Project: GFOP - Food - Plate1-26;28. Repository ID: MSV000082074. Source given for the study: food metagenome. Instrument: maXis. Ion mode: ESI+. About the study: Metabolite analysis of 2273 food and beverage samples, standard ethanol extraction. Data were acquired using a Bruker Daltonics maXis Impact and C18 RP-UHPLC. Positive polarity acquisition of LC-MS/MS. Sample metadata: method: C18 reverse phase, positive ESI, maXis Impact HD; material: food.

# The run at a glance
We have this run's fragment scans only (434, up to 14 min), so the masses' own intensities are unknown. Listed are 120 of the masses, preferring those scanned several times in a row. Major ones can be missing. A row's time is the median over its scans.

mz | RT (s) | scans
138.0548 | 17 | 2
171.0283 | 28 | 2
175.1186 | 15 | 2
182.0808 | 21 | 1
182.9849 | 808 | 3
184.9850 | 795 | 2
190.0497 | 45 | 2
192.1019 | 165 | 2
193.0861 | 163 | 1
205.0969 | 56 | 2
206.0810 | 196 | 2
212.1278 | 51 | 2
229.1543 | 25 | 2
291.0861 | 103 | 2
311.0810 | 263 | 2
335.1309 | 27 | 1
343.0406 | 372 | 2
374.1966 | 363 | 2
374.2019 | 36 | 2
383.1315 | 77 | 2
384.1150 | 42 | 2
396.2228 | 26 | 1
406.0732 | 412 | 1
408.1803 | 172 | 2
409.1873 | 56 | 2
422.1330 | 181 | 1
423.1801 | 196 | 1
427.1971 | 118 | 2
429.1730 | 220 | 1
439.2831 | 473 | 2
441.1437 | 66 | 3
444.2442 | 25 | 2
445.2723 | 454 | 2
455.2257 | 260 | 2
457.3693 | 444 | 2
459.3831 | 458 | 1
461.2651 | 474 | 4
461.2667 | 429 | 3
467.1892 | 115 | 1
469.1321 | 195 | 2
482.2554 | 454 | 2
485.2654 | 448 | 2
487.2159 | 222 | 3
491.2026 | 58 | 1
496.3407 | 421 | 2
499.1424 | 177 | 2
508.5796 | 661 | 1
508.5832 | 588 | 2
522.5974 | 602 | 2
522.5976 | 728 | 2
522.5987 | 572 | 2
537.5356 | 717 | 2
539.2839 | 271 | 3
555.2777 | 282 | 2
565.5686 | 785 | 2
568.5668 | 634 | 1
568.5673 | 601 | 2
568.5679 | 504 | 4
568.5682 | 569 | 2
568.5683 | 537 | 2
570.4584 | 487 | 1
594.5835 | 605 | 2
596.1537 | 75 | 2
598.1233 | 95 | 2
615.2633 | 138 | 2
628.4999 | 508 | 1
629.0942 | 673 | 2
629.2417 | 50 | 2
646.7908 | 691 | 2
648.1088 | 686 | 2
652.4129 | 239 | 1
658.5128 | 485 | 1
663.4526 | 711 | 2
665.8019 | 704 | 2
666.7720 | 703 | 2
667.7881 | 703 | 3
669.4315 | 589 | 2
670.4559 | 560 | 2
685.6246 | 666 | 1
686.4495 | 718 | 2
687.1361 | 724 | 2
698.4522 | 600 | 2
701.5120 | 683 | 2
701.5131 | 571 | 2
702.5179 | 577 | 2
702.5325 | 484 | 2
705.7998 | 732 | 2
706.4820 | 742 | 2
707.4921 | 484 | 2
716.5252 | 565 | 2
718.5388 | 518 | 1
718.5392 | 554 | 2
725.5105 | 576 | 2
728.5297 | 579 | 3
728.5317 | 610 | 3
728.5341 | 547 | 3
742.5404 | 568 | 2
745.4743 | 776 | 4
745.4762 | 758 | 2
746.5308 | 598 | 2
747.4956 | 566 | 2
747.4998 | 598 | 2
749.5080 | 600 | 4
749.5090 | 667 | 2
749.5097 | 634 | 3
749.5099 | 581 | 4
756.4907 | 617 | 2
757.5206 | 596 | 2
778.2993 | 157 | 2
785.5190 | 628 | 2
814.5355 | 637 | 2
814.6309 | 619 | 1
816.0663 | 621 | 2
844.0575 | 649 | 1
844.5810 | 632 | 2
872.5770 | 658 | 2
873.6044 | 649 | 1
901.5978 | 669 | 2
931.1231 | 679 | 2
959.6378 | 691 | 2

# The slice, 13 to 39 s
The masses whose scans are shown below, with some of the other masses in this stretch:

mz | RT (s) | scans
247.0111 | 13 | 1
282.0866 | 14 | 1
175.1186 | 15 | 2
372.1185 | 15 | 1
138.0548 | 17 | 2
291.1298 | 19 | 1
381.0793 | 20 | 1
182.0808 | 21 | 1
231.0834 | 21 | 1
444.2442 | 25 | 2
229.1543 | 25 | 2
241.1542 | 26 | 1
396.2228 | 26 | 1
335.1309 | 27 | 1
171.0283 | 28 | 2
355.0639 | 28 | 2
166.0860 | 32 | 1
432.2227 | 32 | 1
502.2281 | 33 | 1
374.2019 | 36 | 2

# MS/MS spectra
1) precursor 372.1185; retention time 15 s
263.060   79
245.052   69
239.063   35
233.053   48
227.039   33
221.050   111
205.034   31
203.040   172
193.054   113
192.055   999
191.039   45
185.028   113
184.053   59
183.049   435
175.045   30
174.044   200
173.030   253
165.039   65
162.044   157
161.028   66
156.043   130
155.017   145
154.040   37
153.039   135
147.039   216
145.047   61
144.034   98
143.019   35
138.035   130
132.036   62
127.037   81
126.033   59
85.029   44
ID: Neutral losses: C6H12O6 to 192.055. Tentative formulas, best first: C16H20F2N3O3S+, score 0.31.

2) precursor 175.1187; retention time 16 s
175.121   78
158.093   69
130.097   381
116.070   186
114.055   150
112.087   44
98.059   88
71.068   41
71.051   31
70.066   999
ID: Likely Arginine, NC(N)=NCCCC(N)C(=O)O (C6H14N4O2, [M+H]+).

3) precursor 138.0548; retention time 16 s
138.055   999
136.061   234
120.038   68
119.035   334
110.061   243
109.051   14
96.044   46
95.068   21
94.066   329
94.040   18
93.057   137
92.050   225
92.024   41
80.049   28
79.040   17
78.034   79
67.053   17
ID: Composition C7H8NO2+; not identified further. Confidence 1.00. Class: Pyridines and derivatives.
Peaks: 138.055 C7H8NO2+ precursor; 110.061 C6H8NO+ (loss of CO); 96.044 C5H6NO+ (loss of C2H2O); 94.066 C6H8N+ (loss of CO2); 93.057 C6H7N+•; 92.050 C6H6N+ (loss of CH2O2); 80.049 C5H6N+ (loss of C2H2O2); 78.034 C5H4N+ (loss of C2H4O2)

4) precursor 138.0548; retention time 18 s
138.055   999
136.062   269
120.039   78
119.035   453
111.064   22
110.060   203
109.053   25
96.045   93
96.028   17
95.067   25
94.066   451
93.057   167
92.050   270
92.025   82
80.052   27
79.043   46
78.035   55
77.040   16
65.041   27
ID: Composition C7H8NO2+; not identified further. Confidence 1.00. Class: Pyridines and derivatives.
Peaks: 138.055 C7H8NO2+ precursor; 110.060 C6H8NO+ (loss of CO); 96.045 C5H6NO+ (loss of C2H2O); 94.066 C6H8N+ (loss of CO2); 93.057 C6H7N+•; 92.050 C6H6N+ (loss of CH2O2); 92.025 C6H4O+•; 78.035 C5H4N+ (loss of C2H4O2)

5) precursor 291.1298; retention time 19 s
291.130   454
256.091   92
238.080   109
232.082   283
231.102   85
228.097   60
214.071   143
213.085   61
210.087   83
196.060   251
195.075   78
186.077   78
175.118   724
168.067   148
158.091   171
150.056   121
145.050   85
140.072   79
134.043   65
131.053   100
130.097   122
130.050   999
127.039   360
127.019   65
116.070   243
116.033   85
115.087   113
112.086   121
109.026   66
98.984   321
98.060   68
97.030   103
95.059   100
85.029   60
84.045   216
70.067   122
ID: Tentative composition C10H19N4O6+. Confidence 0.65. Class: Carboxylic acids and derivatives.
Peaks: 291.130 C10H19N4O6+ precursor; 232.082 C9H14NO6+ (loss of CH5N3); 228.097 C9H14N3O4+ (loss of CH5NO2); 214.071 C9H12NO5+ (loss of CH7N3O); 210.087 C9H12N3O3+; 196.060 C9H10NO4+; 186.077 C8H12NO4+ (loss of C2H7N3O2); 175.118 C6H15N4O2+ (loss of C4H4O4); 150.056 C8H8NO2+; 145.050 C6H9O4+ (loss of C4H10N4O2); 130.097 C5H12N3O+ (loss of C5H7NO5); 130.050 C5H8NO3+ (loss of C5H11N3O3); 127.039 C6H7O3+ (loss of C4H12N4O3); 116.070 C5H10NO2+ (loss of C5H9N3O4); 116.033 C4H6NO3+ (loss of C6H13N3O3); 115.087 C5H11N2O+ (loss of C5H8N2O5); 112.086 C5H10N3+ (loss of C5H9NO6); 98.060 C5H8NO+ (loss of C5H11N3O5); 85.029 C4H5O2+; 84.045 C4H6NO+
Chance of each structure for C10H18N4O6 [M+H]+: N=C(N)NCCCC(NC(=O)CC(O)C(=O)O)C(=O)O, p=0.34; Argininosuccinic acid, N=C(NCCCC(N)C(=O)O)NC(CC(=O)O)C(=O)O, p=0.06; NC(N)=NCCCC(NC(CC(=O)O)C(=O)O)C(=O)O, p=0.06; N2-(3-Carboxy-2-hydroxy-1-oxopropyl)arginine, N=C(N)NCCCC(NC(=O)C(O)CC(=O)O)C(=O)O, p=0.06; other, p=0.48

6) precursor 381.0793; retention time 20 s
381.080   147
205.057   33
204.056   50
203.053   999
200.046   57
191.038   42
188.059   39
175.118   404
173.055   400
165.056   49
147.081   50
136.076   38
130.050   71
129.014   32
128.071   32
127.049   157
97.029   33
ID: Composition C15H18NaO10+; not identified further. A better scan would help confirm this. Confidence 0.92.
Peaks: 381.080 C15H18NaO10+ precursor; 203.053 C6H12NaO6+ (loss of C9H6O4); 147.081 C10H11O+

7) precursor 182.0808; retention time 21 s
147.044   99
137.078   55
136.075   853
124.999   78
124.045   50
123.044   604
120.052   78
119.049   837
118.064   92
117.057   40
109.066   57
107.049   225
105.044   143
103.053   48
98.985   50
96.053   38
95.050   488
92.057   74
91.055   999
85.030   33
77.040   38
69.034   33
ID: [M+H]+ of Tyrosine (C9H11NO3); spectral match. NC(Cc1ccc(O)cc1)C(=O)O. Class: Carboxylic acids and derivatives.
Peaks: 147.044 C9H7O2+ (loss of H2O + NH3); 136.075 C8H10NO+ tyrosine immonium; 123.044 C7H7O2+ (loss of C2H5NO); 119.049 C8H7O+ (loss of CH5NO2); 107.049 C7H7O+ hydroxybenzyl; 103.053 C8H7+ (loss of CH5NO3); 95.050 C6H7O+ (loss of C3H5NO2); 91.055 C7H7+ benzyl/tropylium

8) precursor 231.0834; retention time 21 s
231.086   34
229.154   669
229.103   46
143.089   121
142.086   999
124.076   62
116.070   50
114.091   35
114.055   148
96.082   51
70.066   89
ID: Tentative composition C8H16NaO6+. Another ion of the same compound would help confirm this. Much of the strong signal is not assigned to this ion.

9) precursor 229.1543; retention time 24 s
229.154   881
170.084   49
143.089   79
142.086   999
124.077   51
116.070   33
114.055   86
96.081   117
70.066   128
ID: [M]+ of C11H21N2O3; best candidate, uncertain: Tmap, CC(C(=O)N1CCCC1C(=O)[O-])[N+](C)(C)C. Confidence 0.69.
Peaks: 229.154 C11H21N2O3+ precursor; 142.086 C7H12NO2+ (loss of C4H9NO); 124.077 C7H10NO+ (loss of C4H11NO2); 114.055 C5H8NO2+ (loss of C6H13NO); 96.081 C6H10N+ (loss of C5H11NO3)
Chance of each structure: Tmap, CC(C(=O)N1CCCC1C(=O)[O-])[N+](C)(C)C as [M]+, p=0.69; C[N+](C)(C)CCC(=O)N1CCCC1C(=O)O as [M]+ (in silico), p=0.03; other, p=0.28

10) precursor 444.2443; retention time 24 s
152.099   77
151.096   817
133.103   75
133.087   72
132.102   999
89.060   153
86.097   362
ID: Small ions: 133.087 C6H13O3+, 89.060 C4H9O2+, 86.097 C5H12N+. Possible markers: 89.060 (polyethylene glycol unit), 86.097 (leucine or isoleucine immonium).

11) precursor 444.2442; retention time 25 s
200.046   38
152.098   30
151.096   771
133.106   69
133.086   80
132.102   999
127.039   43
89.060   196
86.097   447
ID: Tentative composition C18H38NO11+. This spectrum alone may not be enough to confirm it. Confidence 0.53.
Peaks: 151.096 C6H15O4+; 133.086 C6H13O3+; 127.039 C6H7O3+; 89.060 C4H9O2+

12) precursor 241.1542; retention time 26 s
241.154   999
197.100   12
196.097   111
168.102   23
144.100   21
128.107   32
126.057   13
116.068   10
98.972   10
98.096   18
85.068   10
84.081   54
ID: Composition C12H21N2O3+; not identified further. Confidence 0.95.
Peaks: 241.154 C12H21N2O3+ precursor; 196.097 C10H14NO3+ (loss of C2H7N); 168.102 C9H14NO2+ (loss of C3H7NO); 128.107 C7H14NO+ (loss of C5H7NO2); 98.096 C6H12N+ (loss of C6H9NO3); 84.081 C5H10N+ (loss of C7H11NO3)

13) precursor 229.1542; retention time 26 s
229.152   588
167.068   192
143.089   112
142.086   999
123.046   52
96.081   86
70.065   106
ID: Small ions: 96.081 C6H10N+, 70.065 C4H8N+. Tentative formulas, best first: C11H21N2O3+, score 0.40.

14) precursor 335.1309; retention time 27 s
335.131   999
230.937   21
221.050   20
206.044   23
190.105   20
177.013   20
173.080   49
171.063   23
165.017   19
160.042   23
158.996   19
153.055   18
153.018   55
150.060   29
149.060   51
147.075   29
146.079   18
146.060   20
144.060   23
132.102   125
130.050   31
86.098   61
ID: Small ions: 153.055 C8H9O3+, 130.050 C5H8NO3+, 86.098 C5H12N+. Possible markers: 86.098 (leucine or isoleucine immonium).

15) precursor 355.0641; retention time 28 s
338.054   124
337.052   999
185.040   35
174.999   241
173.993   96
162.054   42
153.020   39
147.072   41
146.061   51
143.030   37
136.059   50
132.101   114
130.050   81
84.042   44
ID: Neutral losses: H2O to 337.052, C6H12O6 to 174.999. Small ions: 130.050 C5H8NO3+.

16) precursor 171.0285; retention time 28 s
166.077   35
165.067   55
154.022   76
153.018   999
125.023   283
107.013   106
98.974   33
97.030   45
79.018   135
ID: Likely formula C7H6O5 ([M+H]+, ion C7H7O5+). Confidence 0.96. Class: Benzene and substituted derivatives.
Peaks: 153.018 C7H5O4+ (loss of H2O); 125.023 C6H5O3+ (loss of CH2O2); 97.030 C5H5O2+ (loss of C2H2O3); 79.018 C5H3O+ (loss of C2H4O4)

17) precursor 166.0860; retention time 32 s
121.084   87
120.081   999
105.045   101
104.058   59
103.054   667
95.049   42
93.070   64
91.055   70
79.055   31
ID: Neutral formula C9H11NO2 ([M+H]+); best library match Phenylalanine, SMILES NC(Cc1ccccc1)C(=O)O. Belongs to Organic acids and derivatives > Carboxylic acids and derivatives.
Peaks: 120.081 C8H10N+ phenylalanine immonium; 103.054 C8H7+ (loss of CH5NO2); 95.049 C6H7O+ (loss of C3H5NO); 93.070 C7H9+ (loss of C2H3NO2); 91.055 C7H7+ benzyl/tropylium; 79.055 C6H7+ (loss of C3H5NO2)

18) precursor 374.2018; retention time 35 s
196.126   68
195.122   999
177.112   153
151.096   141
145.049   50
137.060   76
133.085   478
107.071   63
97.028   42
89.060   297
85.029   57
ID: Tentatively OCCOCCOCCOCCOC1OC(CO)C(O)C(O)C1O or a related isomer (C14H28O10, [M+NH4]+). Confidence 0.68. Class: Organooxygen compounds.
Peaks: 195.122 C8H19O5+ (loss of C6H13NO5); 177.112 C8H17O4+ (loss of C6H15NO6); 151.096 C6H15O4+; 145.049 C6H9O4+; 137.060 C8H9O2+; 133.085 C6H13O3+; 97.028 C5H5O2+; 89.060 C4H9O2+; 85.029 C4H5O2+

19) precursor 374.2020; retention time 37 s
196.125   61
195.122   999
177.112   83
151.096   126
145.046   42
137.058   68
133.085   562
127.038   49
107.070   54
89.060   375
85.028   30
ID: Tentatively OCCOCCOCCOCCOC1OC(CO)C(O)C(O)C1O or a related isomer (C14H28O10, [M+NH4]+). Confidence 0.68. Class: Organooxygen compounds.
Peaks: 195.122 C8H19O5+ (loss of C6H13NO5); 177.112 C8H17O4+ (loss of C6H15NO6); 151.096 C6H15O4+; 133.085 C6H13O3+; 107.070 C4H11O3+; 89.060 C4H9O2+

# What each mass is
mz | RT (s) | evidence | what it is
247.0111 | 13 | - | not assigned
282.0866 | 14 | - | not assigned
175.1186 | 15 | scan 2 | likely Arginine, C6H14N4O2 [M+H]+
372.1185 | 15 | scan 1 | not assigned
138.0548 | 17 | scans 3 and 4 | C7H8NO2+
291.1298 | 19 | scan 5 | tentatively C10H19N4O6+
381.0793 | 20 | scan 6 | probably C15H18NaO10+
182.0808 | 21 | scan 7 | putatively Tyrosine, C9H11NO3 [M+H]+
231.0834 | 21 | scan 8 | tentatively C8H16NaO6+ (the spectrum may be mixed)
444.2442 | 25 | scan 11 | tentatively C18H38NO11+
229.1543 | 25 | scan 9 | tentatively Tmap, C11H21N2O3 [M]+
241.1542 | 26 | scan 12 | C12H21N2O3+
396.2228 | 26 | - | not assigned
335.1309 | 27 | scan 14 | not assigned
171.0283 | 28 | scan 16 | probably C7H6O5 [M+H]+
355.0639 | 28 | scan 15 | not assigned
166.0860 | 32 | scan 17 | putatively Phenylalanine, C9H11NO2 [M+H]+
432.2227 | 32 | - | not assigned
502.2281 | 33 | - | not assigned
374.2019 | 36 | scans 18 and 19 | tentatively OCCOCCOCCOCCOC1OC(CO)C(O)C(O)C1O or an isomer, C14H28O10 [M+NH4]+, usually a lab contaminant